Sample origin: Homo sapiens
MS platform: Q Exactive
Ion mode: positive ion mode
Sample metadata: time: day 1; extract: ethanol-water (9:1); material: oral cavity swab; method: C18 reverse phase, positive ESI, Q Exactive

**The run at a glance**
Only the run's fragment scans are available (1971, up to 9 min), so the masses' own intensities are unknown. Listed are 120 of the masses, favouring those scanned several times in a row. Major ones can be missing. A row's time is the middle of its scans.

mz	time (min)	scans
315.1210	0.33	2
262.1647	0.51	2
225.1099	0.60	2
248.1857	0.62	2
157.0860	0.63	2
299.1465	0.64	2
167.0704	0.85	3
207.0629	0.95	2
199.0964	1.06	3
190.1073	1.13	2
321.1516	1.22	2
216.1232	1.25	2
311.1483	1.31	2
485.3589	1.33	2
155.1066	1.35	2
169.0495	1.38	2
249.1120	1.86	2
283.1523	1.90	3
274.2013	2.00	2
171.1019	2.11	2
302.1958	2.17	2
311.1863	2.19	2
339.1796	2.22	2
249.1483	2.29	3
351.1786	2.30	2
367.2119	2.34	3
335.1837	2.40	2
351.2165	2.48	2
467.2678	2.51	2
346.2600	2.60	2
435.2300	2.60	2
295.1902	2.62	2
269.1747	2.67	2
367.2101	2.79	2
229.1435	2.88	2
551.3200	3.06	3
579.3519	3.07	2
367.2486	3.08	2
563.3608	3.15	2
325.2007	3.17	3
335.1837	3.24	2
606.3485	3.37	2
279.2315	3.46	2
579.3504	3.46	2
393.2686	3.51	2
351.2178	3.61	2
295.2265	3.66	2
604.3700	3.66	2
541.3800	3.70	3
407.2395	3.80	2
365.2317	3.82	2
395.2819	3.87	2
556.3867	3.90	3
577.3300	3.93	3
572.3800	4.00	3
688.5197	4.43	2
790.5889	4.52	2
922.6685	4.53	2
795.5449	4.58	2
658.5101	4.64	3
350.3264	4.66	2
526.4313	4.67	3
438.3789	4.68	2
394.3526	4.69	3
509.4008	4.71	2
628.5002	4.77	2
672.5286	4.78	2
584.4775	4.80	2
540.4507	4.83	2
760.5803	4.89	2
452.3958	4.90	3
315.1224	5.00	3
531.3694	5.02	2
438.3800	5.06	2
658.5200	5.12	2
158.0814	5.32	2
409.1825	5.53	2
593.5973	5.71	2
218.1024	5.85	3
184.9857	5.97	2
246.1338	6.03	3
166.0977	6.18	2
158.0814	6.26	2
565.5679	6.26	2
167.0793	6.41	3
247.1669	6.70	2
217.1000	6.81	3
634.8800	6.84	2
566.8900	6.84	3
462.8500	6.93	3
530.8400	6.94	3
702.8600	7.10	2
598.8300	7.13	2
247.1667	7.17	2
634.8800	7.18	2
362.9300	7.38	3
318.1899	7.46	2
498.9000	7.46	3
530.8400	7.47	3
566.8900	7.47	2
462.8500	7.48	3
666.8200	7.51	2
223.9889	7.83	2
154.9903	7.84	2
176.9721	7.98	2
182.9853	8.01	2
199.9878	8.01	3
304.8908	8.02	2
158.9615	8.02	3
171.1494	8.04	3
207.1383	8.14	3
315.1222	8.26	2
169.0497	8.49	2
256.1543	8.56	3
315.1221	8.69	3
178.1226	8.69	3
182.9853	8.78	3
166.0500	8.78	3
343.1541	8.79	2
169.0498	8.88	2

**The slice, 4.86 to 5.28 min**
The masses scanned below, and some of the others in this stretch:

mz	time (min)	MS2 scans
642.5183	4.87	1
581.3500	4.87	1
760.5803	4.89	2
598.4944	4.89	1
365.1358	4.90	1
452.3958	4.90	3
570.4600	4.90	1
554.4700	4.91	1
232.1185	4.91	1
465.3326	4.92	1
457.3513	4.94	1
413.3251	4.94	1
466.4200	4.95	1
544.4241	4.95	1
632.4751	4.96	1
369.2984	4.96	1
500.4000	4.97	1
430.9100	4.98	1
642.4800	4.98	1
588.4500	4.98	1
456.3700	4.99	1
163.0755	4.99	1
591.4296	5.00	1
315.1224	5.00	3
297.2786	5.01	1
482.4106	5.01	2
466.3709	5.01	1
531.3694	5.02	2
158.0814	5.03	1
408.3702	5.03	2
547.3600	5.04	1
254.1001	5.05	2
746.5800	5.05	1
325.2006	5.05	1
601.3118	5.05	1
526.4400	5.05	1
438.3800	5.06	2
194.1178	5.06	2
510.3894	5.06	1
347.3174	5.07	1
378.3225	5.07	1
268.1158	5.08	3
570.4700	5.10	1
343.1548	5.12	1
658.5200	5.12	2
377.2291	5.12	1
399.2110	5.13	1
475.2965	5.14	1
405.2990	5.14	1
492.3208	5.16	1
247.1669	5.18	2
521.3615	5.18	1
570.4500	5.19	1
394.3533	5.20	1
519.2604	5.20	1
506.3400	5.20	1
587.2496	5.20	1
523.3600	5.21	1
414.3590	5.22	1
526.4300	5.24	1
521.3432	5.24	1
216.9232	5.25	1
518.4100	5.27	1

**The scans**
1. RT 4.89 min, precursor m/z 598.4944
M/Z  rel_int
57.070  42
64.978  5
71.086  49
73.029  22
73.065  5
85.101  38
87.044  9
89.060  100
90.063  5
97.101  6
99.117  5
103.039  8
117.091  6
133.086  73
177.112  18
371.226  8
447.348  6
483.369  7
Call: Low-mass fragments fit 117.091 C6H13O2+, 103.039 C4H7O3+, 99.117 C7H15+, 97.101 C7H13+, 89.060 C4H9O2+, 87.044 C4H7O2+, 85.101 C6H13+, 73.065 C4H9O+, 73.029 C3H5O2+, 71.086 C5H11+, 57.070 C4H9+. No formula scored well. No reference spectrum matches.

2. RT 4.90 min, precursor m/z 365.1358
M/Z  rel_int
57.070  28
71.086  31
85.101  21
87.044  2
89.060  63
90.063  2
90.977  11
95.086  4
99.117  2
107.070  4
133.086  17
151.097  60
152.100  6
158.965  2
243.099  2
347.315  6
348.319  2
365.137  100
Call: Tentative composition C20H22NaO5+.
Peak assignments: 57.070 C4H9+; 71.086 C5H11+; 85.101 C6H13+; 95.086 C7H11+; 107.070 C4H11O3+; 151.097 C6H15O4+; 365.137 precursor

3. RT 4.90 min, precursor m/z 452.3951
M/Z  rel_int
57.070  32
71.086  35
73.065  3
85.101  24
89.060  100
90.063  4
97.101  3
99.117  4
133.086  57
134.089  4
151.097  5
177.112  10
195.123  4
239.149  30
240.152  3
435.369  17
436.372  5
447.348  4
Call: Tentatively CCCCCCCCCCCCCCOCCOCCOCCOCCOCCO or a related isomer (C24H50O6, [M+NH4]+). Class: Organooxygen compounds.
Peak assignments: 57.070 C4H9+; 71.086 C5H11+; 85.101 C6H13+; 151.097 C6H15O4+; 239.149 C10H23O6+; 435.369 C24H51O6+ loss of NH3

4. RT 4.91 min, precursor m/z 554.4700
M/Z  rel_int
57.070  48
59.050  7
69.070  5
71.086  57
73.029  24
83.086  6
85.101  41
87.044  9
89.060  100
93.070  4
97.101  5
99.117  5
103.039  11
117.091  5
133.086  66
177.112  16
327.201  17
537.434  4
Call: Low-mass fragments fit 103.039 C4H7O3+, 97.101 C7H13+, 89.060 C4H9O2+, 87.044 C4H7O2+, 85.101 C6H13+, 83.086 C6H11+, 73.029 C3H5O2+, 71.086 C5H11+, 59.050 C3H7O+, 57.070 C4H9+. No formula scored well. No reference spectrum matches.

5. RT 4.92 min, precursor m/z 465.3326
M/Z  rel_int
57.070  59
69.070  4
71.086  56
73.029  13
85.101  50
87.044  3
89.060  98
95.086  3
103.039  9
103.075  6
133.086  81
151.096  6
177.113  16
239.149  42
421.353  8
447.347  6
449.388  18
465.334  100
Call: Low-mass fragments fit 103.039 C4H7O3+, 89.060 C4H9O2+, 85.101 C6H13+, 73.029 C3H5O2+, 71.086 C5H11+, 57.070 C4H9+. Formula candidates: C24H50O6P+ 0.12. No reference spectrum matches.

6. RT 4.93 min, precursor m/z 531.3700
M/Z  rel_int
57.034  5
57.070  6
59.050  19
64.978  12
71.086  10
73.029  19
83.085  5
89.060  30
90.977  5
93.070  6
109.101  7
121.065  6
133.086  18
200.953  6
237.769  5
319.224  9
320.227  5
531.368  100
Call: Low-mass fragments fit 109.101 C8H13+, 93.070 C7H9+, 89.060 C4H9O2+, 83.085 C6H11+, 73.029 C3H5O2+, 71.086 C5H11+, 59.050 C3H7O+, 57.070 C4H9+, 57.034 C3H5O+. No formula scored well. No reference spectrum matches.

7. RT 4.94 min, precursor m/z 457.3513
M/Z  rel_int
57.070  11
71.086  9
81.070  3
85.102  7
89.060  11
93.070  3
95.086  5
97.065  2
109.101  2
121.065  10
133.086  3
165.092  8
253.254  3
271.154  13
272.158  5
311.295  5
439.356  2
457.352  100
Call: Appears at about the same time as scan 3, and the two masses fit one molecule, C24H50O6, as [M+NH4]+ there and [M+Na]+ here. From this scan alone: Precursor loses C6H10O4 to 311.295. Low-mass fragments fit 109.101 C8H13+, 95.086 C7H11+, 93.070 C7H9+, 89.060 C4H9O2+, 85.102 C6H13+, 81.070 C6H9+, 71.086 C5H11+, 57.070 C4H9+. Formula candidates: C26H49O6+ 0.48. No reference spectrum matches.

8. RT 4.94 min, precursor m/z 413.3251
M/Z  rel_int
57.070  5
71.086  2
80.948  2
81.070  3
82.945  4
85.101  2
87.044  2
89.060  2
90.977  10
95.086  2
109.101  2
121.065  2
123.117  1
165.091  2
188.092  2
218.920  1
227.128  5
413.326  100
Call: Tentative composition C24H45O5+. A better scan would help confirm this.
Peak assignments: 57.070 C4H9+; 71.086 C5H11+; 81.070 C6H9+; 85.101 C6H13+; 87.044 C4H7O2+; 95.086 C7H11+; 109.101 C8H13+; 121.065 C8H9O+; 123.117 C9H15+; 165.091 C10H13O2+; 227.128 C12H19O4+ loss of C12H26O; 413.326 precursor

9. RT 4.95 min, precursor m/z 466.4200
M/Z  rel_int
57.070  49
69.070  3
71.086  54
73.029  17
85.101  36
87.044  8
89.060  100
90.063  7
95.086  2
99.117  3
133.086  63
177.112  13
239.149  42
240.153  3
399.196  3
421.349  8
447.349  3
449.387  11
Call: Low-mass fragments fit 89.060 C4H9O2+, 87.044 C4H7O2+, 85.101 C6H13+, 73.029 C3H5O2+, 71.086 C5H11+, 57.070 C4H9+. No formula scored well. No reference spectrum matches.

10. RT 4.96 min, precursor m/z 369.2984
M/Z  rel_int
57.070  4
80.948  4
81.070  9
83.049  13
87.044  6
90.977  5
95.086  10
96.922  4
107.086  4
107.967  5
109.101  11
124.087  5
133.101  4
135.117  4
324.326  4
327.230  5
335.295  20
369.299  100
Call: Likely formula C22H40O4 ([M+H]+, ion C22H41O4+). A better scan would help confirm this.
Peak assignments: 57.070 C4H9+; 81.070 C6H9+; 83.049 C5H7O+; 87.044 C4H7O2+; 95.086 C7H11+; 107.086 C8H11+; 109.101 C8H13+; 133.101 C10H13+; 135.117 C10H15+; 369.299 precursor

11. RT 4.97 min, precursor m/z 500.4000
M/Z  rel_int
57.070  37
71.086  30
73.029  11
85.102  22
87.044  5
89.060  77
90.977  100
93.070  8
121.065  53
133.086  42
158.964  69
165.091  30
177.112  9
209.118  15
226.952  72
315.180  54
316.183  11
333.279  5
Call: Low-mass fragments fit 93.070 C7H9+, 89.060 C4H9O2+, 87.044 C4H7O2+, 85.102 C6H13+, 73.029 C3H5O2+, 71.086 C5H11+, 57.070 C4H9+. No formula scored well. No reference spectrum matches.

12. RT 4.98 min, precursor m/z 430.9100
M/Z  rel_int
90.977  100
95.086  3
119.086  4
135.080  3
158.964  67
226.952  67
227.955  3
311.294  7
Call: Likely salt cluster ion.

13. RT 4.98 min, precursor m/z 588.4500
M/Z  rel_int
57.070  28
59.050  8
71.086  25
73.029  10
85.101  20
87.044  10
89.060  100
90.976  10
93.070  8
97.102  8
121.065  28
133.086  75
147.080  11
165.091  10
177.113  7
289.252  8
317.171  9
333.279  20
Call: Tentatively CCCCCCCCCCCCc1ccc(OCCOCCOCCOCCOCCOCCOCCO)cc1 or a related isomer (C32H58O8, [M+NH4]+).
Structure candidates for C32H58O8 [M+NH4]+, most likely first: 0.09 CCCCCCCCCCCCc1ccc(OCCOCCOCCOCCOCCOCCOCCO)cc1; 0.03 CCCCCCCCCCC(C)c1ccc(OCCOCCOCCOCCOCCOCCOCCO)cc1 (in silico); 0.88 other
Peak assignments: 57.070 C4H9+; 59.050 C3H7O+; 71.086 C5H11+; 73.029 C3H5O2+; 85.101 C6H13+; 87.044 C4H7O2+; 93.070 C7H9+; 97.102 C7H13+; 121.065 C8H9O+; 147.080 C10H11O+; 165.091 C10H13O2+; 289.252 C20H33O+

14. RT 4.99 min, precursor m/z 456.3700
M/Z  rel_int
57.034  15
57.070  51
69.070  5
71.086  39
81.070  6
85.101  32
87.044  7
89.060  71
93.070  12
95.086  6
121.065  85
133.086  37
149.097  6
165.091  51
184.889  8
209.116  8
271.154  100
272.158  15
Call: Low-mass fragments fit 149.097 C10H13O+, 95.086 C7H11+, 93.070 C7H9+, 89.060 C4H9O2+, 87.044 C4H7O2+, 85.101 C6H13+, 81.070 C6H9+, 71.086 C5H11+, 69.070 C5H9+, 57.070 C4H9+, 57.034 C3H5O+. No formula scored well. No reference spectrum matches.

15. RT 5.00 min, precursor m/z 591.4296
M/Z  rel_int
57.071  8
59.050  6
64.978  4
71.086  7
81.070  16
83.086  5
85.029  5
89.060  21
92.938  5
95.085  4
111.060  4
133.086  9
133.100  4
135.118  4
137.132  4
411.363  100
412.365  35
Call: Likely formula C35H58O7 ([M+H]+, ion C35H59O7+).
Structure candidates for C35H58O7 [M+H]+, most likely first: 0.49 CCC(CCC(C)C1CCC2C3C(=O)C=C4CC(OC5OC(CO)C(O)C(O)C5O)CCC4(C)C3CCC12C)C(C)C; 0.51 other
Peak assignments: 57.071 C4H9+; 59.050 C3H7O+; 71.086 C5H11+; 81.070 C6H9+; 83.086 C6H11+; 85.029 C4H5O2+; 137.132 C10H17+; 411.363 C29H47O+ loss of C6H12O6

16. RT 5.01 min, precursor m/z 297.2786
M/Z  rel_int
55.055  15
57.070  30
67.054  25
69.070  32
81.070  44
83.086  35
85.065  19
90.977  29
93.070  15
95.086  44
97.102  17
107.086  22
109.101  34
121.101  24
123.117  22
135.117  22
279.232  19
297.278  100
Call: Likely formula C19H36O2 ([M+H]+, ion C19H37O2+).
Peak assignments: 55.055 C4H7+; 57.070 C4H9+; 67.054 C5H7+; 69.070 C5H9+; 81.070 C6H9+; 83.086 C6H11+; 85.065 C5H9O+; 93.070 C7H9+; 95.086 C7H11+; 97.102 C7H13+; 107.086 C8H11+; 109.101 C8H13+ loss of C11H24O2; 123.117 C9H15+ loss of C10H22O2; 135.117 C10H15+; 297.278 precursor

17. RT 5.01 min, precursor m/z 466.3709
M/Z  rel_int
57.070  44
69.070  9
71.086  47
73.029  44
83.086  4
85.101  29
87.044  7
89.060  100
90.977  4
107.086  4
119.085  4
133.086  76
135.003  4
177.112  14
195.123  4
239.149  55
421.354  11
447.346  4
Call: Tentative composition C24H52NO7+. A better scan would help confirm this.
Structure candidates for C24H48O7 [M+NH4]+, most likely first: 0.19 CCCCCCCCCCCCCC(=O)OCCOCCOCCOCCOCCO; 0.81 other
Peak assignments: 57.070 C4H9+; 69.070 C5H9+; 71.086 C5H11+; 73.029 C3H5O2+; 83.086 C6H11+; 85.101 C6H13+; 87.044 C4H7O2+; 107.086 C8H11+; 119.085 C9H11+; 195.123 C8H19O5+; 239.149 C10H23O6+; 421.354 C23H49O6+ loss of CH3NO

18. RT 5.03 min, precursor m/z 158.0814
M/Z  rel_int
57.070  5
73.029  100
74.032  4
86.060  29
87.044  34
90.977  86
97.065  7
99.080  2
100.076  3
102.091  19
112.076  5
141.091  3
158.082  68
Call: Tentative composition C7H12NO3+.
Peak assignments: 57.070 C4H9+ loss of C3H3NO3; 73.029 C3H5O2+ loss of C4H7NO; 86.060 C4H8NO+ loss of C3H4O2; 87.044 C4H7O2+ loss of C3H5NO; 97.065 C6H9O+ loss of CH3NO2; 102.091 C5H12NO+ loss of C2O2; 112.076 C6H10NO+ loss of CH2O2; 158.082 precursor

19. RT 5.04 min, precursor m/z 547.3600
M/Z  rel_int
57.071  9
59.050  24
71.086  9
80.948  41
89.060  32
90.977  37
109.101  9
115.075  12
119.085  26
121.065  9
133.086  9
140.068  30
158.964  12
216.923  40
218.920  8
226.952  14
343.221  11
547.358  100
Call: Tentative composition C30H52NaO7+. The call may need more than this one scan.

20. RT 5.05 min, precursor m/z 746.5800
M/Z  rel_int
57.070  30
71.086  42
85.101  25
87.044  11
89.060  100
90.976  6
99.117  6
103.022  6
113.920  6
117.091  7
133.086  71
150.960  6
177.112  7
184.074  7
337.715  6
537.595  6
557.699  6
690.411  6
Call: Low-mass fragments fit 99.117 C7H15+, 89.060 C4H9O2+, 87.044 C4H7O2+, 85.101 C6H13+, 71.086 C5H11+, 57.070 C4H9+. Formula candidates: C41H80NO10+ 0.49. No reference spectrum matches.

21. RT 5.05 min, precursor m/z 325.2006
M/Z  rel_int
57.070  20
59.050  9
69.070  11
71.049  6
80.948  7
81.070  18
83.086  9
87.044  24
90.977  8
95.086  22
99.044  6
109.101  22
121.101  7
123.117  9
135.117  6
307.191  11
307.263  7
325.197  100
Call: Precursor loses H2O to 307.191. Formula candidates: C18H29O5+ 0.87. If C18H29O5+: fragments: 307.191 C18H27O4+, 135.117 C10H15+, 123.117 C9H15+, 109.101 C8H13+, 99.044 C5H7O2+, 95.086 C7H11+, 87.044 C4H7O2+, 83.086 C6H11+, 81.070 C6H9+, 71.049 C4H7O+, 69.070 C5H9+, 59.050 C3H7O+, 57.070 C4H9+. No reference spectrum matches.

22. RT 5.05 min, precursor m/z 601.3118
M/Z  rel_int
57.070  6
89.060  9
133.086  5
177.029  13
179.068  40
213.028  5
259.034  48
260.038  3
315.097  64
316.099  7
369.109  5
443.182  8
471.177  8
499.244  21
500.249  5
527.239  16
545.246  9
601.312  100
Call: Likely formula C28H51O10P ([M+Na]+, ion C28H51NaO10P+).
Peak assignments: 57.070 C4H9+; 89.060 C4H9O2+; 133.086 C6H13O3+; 177.029 C4H11NaO4P+; 179.068 C8H12NaO3+; 213.028 C7H11NaO4P+; 259.034 C8H13NaO6P+; 315.097 C12H21NaO6P+; 369.109 C15H23NaO7P+; 443.182 C19H33NaO8P+ loss of C9H18O2; 471.177 C20H33NaO9P+ loss of C8H18O; 527.239 C24H41NaO9P+ loss of C4H10O; 601.312 precursor

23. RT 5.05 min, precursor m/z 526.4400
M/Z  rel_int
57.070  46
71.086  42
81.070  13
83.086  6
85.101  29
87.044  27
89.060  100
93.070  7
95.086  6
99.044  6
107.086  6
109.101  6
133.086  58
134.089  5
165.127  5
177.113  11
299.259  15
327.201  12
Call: Low-mass fragments fit 109.101 C8H13+, 107.086 C8H11+, 95.086 C7H11+, 93.070 C7H9+, 89.060 C4H9O2+, 87.044 C4H7O2+, 85.101 C6H13+, 83.086 C6H11+, 81.070 C6H9+, 71.086 C5H11+, 57.070 C4H9+. No formula scored well. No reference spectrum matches.

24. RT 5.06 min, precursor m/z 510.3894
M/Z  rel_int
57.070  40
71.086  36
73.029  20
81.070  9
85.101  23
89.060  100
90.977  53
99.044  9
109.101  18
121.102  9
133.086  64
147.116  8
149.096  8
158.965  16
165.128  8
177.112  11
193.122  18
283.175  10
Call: Low-mass fragments fit 147.116 C11H15+, 109.101 C8H13+, 99.044 C5H7O2+, 89.060 C4H9O2+, 85.101 C6H13+, 81.070 C6H9+, 73.029 C3H5O2+, 71.086 C5H11+, 57.070 C4H9+. No formula scored well. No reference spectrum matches.

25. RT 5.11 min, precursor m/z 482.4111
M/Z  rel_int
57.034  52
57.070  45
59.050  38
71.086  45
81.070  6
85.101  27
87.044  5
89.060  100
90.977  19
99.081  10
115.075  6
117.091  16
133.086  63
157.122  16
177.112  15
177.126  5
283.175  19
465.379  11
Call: Low-mass fragments fit 89.060 C4H9O2+, 87.044 C4H7O2+, 85.101 C6H13+, 81.070 C6H9+, 71.086 C5H11+, 59.050 C3H7O+, 57.070 C4H9+, 57.034 C3H5O+. No formula scored well. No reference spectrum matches.

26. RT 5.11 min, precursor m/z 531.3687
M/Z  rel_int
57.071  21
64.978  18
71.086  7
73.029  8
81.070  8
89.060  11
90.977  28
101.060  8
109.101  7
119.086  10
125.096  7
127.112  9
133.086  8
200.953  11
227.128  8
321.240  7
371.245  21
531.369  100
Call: Low-mass fragments fit 133.086 C6H13O3+, 119.086 C9H11+, 109.101 C8H13+, 89.060 C4H9O2+, 81.070 C6H9+, 73.029 C3H5O2+, 71.086 C5H11+, 57.071 C4H9+. No formula scored well. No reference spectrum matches.

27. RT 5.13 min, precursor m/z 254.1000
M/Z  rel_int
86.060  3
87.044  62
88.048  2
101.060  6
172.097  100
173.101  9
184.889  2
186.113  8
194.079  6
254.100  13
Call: Tentatively 2-[acetyl(2-acetyloxyethyl)amino]ethyl acetate, CC(=O)OCCN(CCOC(C)=O)C(C)=O (C10H17NO5, [M+Na]+). Class: Carboxylic acids and derivatives.
Structure candidates for C10H17NO5 [M+Na]+, most likely first: 0.65 2-[acetyl(2-acetyloxyethyl)amino]ethyl acetate, CC(=O)OCCN(CCOC(C)=O)C(C)=O; 0.35 other
Peak assignments: 87.044 C4H7O2+ loss of C6H10NNaO3; 101.060 C5H9O2+ loss of C5H8NNaO3; 172.097 C8H14NO3+ loss of C2H3NaO2; 186.113 C9H16NO3+ loss of CHNaO2; 194.079 C8H13NNaO3+ loss of C2H4O2; 254.100 precursor

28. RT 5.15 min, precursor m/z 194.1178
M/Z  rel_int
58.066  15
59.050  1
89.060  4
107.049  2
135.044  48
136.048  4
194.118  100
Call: Tentatively (4-carboxyphenyl)methyl-trimethylazanium, C[N+](C)(C)Cc1ccc(C(=O)O)cc1 or a related isomer (C11H16NO2, [M]+).
Structure candidates for C11H16NO2 [M]+, most likely first: 0.39 (4-carboxyphenyl)methyl-trimethylazanium, C[N+](C)(C)Cc1ccc(C(=O)O)cc1; 0.06 (3-carboxyphenyl)methyl-trimethylazanium, C[N+](C)(C)Cc1cccc(C(=O)O)c1; 0.55 other
Peak assignments: 58.066 C3H8N+ loss of C8H8O2; 135.044 C8H7O2+ loss of C3H9N; 194.118 precursor

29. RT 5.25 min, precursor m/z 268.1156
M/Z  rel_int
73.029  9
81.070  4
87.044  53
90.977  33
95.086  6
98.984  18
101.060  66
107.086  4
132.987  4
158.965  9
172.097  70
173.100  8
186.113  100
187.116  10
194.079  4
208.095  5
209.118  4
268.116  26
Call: Likely formula C11H19NO5 ([M+Na]+, ion C11H19NNaO5+). Another ion of the same compound would help confirm this.
Peak assignments: 73.029 C3H5O2+ loss of C8H14NNaO3; 81.070 C6H9+ loss of C5H10NNaO5; 87.044 C4H7O2+ loss of C7H12NNaO3; 95.086 C7H11+ loss of C4H8NNaO5; 101.060 C5H9O2+ loss of C6H10NNaO3; 172.097 C8H14NO3+ loss of C3H5NaO2; 186.113 C9H16NO3+ loss of C2H3NaO2; 194.079 C8H13NNaO3+ loss of C3H6O2; 208.095 C9H15NNaO3+ loss of C2H4O2; 268.116 precursor

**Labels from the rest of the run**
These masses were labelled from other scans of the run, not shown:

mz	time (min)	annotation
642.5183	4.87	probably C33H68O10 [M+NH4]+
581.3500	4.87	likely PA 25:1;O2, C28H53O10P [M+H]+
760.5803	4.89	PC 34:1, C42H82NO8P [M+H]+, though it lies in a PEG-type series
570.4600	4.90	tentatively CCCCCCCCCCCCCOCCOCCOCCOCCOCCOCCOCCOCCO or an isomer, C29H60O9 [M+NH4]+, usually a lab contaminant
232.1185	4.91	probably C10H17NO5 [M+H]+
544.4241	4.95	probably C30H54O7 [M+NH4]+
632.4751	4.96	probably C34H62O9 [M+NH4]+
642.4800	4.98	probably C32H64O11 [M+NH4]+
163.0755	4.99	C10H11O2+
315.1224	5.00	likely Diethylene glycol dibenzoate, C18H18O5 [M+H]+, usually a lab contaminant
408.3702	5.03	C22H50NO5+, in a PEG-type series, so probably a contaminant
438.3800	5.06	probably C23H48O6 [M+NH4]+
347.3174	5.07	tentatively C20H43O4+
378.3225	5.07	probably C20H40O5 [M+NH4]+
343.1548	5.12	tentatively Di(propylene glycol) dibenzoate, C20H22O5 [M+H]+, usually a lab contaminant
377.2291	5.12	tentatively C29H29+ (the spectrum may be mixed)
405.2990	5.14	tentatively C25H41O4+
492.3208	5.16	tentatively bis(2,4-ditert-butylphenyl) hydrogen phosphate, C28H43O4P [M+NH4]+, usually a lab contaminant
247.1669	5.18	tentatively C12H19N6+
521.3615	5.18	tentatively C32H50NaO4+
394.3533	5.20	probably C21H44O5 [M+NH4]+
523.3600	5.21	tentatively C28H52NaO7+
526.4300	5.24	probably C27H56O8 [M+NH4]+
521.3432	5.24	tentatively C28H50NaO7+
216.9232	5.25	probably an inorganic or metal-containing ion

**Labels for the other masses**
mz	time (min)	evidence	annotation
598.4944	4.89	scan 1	unknown
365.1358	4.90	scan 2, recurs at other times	tentatively C20H22NaO5+ (perhaps background, or a peak's tail)
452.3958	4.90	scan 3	tentatively CCCCCCCCCCCCCCOCCOCCOCCOCCOCCO or an isomer, C24H50O6 [M+NH4]+, usually a lab contaminant
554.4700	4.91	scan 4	unknown
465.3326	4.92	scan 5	unknown
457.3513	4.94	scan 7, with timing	probably [M+Na]+ of the molecule that gives 452.3958 (tentatively CCCCCCCCCCCCCCOCCOCCOCCOCCOCCO or an isomer), usually a lab contaminant
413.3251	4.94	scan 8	tentatively C24H45O5+
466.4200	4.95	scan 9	unknown
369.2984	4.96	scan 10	probably C22H40O4 [M+H]+
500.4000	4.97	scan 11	unknown
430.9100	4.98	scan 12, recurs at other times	probably a salt cluster ion (perhaps background, or a peak's tail)
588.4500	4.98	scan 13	tentatively CCCCCCCCCCCCc1ccc(OCCOCCOCCOCCOCCOCCOCCO)cc1 or an isomer, C32H58O8 [M+NH4]+, usually a lab contaminant
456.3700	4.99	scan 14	unknown
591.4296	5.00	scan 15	probably C35H58O7 [M+H]+
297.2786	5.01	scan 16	probably C19H36O2 [M+H]+
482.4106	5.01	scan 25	unknown
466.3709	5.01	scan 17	tentatively C24H52NO7+
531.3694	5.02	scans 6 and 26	unknown
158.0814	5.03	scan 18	tentatively C7H12NO3+
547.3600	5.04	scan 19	tentatively C30H52NaO7+
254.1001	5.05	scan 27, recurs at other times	tentatively 2-[acetyl(2-acetyloxyethyl)amino]ethyl acetate, C10H17NO5 [M+Na]+, usually a lab contaminant (perhaps background, or a peak's tail)
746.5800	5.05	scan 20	unknown
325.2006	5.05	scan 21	unknown
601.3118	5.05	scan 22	probably C28H51O10P [M+Na]+
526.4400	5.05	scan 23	unknown
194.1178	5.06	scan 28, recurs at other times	tentatively (4-carboxyphenyl)methyl-trimethylazanium or an isomer, C11H16NO2 [M]+, usually a lab contaminant (perhaps background, or a peak's tail)
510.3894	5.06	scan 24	unknown
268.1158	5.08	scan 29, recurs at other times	probably C11H19NO5 [M+Na]+ (perhaps background, or a peak's tail)
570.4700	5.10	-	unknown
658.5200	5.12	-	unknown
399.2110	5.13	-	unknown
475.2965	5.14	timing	probably [M+H]+ of the molecule that gives 492.3208 (C28H43O4P), usually a lab contaminant
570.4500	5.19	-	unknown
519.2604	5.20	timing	probably [M+2Na-H]+ of the molecule that gives 492.3208 (C28H43O4P), usually a lab contaminant
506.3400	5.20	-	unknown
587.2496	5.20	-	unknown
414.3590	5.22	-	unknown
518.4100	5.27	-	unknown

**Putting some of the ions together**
- At 4.90 min, 2 masses probably come from one molecule, tentatively CCCCCCCCCCCCCCOCCOCCOCCOCCOCCO or an isomer (C24H50O6), usually a lab contaminant: 452.3958 [M+NH4]+ and 457.3513 [M+Na]+.
- At 5.16 min, 3 masses probably come from one molecule, tentatively bis(2,4-ditert-butylphenyl) hydrogen phosphate (C28H43O4P), usually a lab contaminant: 492.3208 [M+NH4]+, 475.2965 [M+H]+ and 519.2604 [M+2Na-H]+.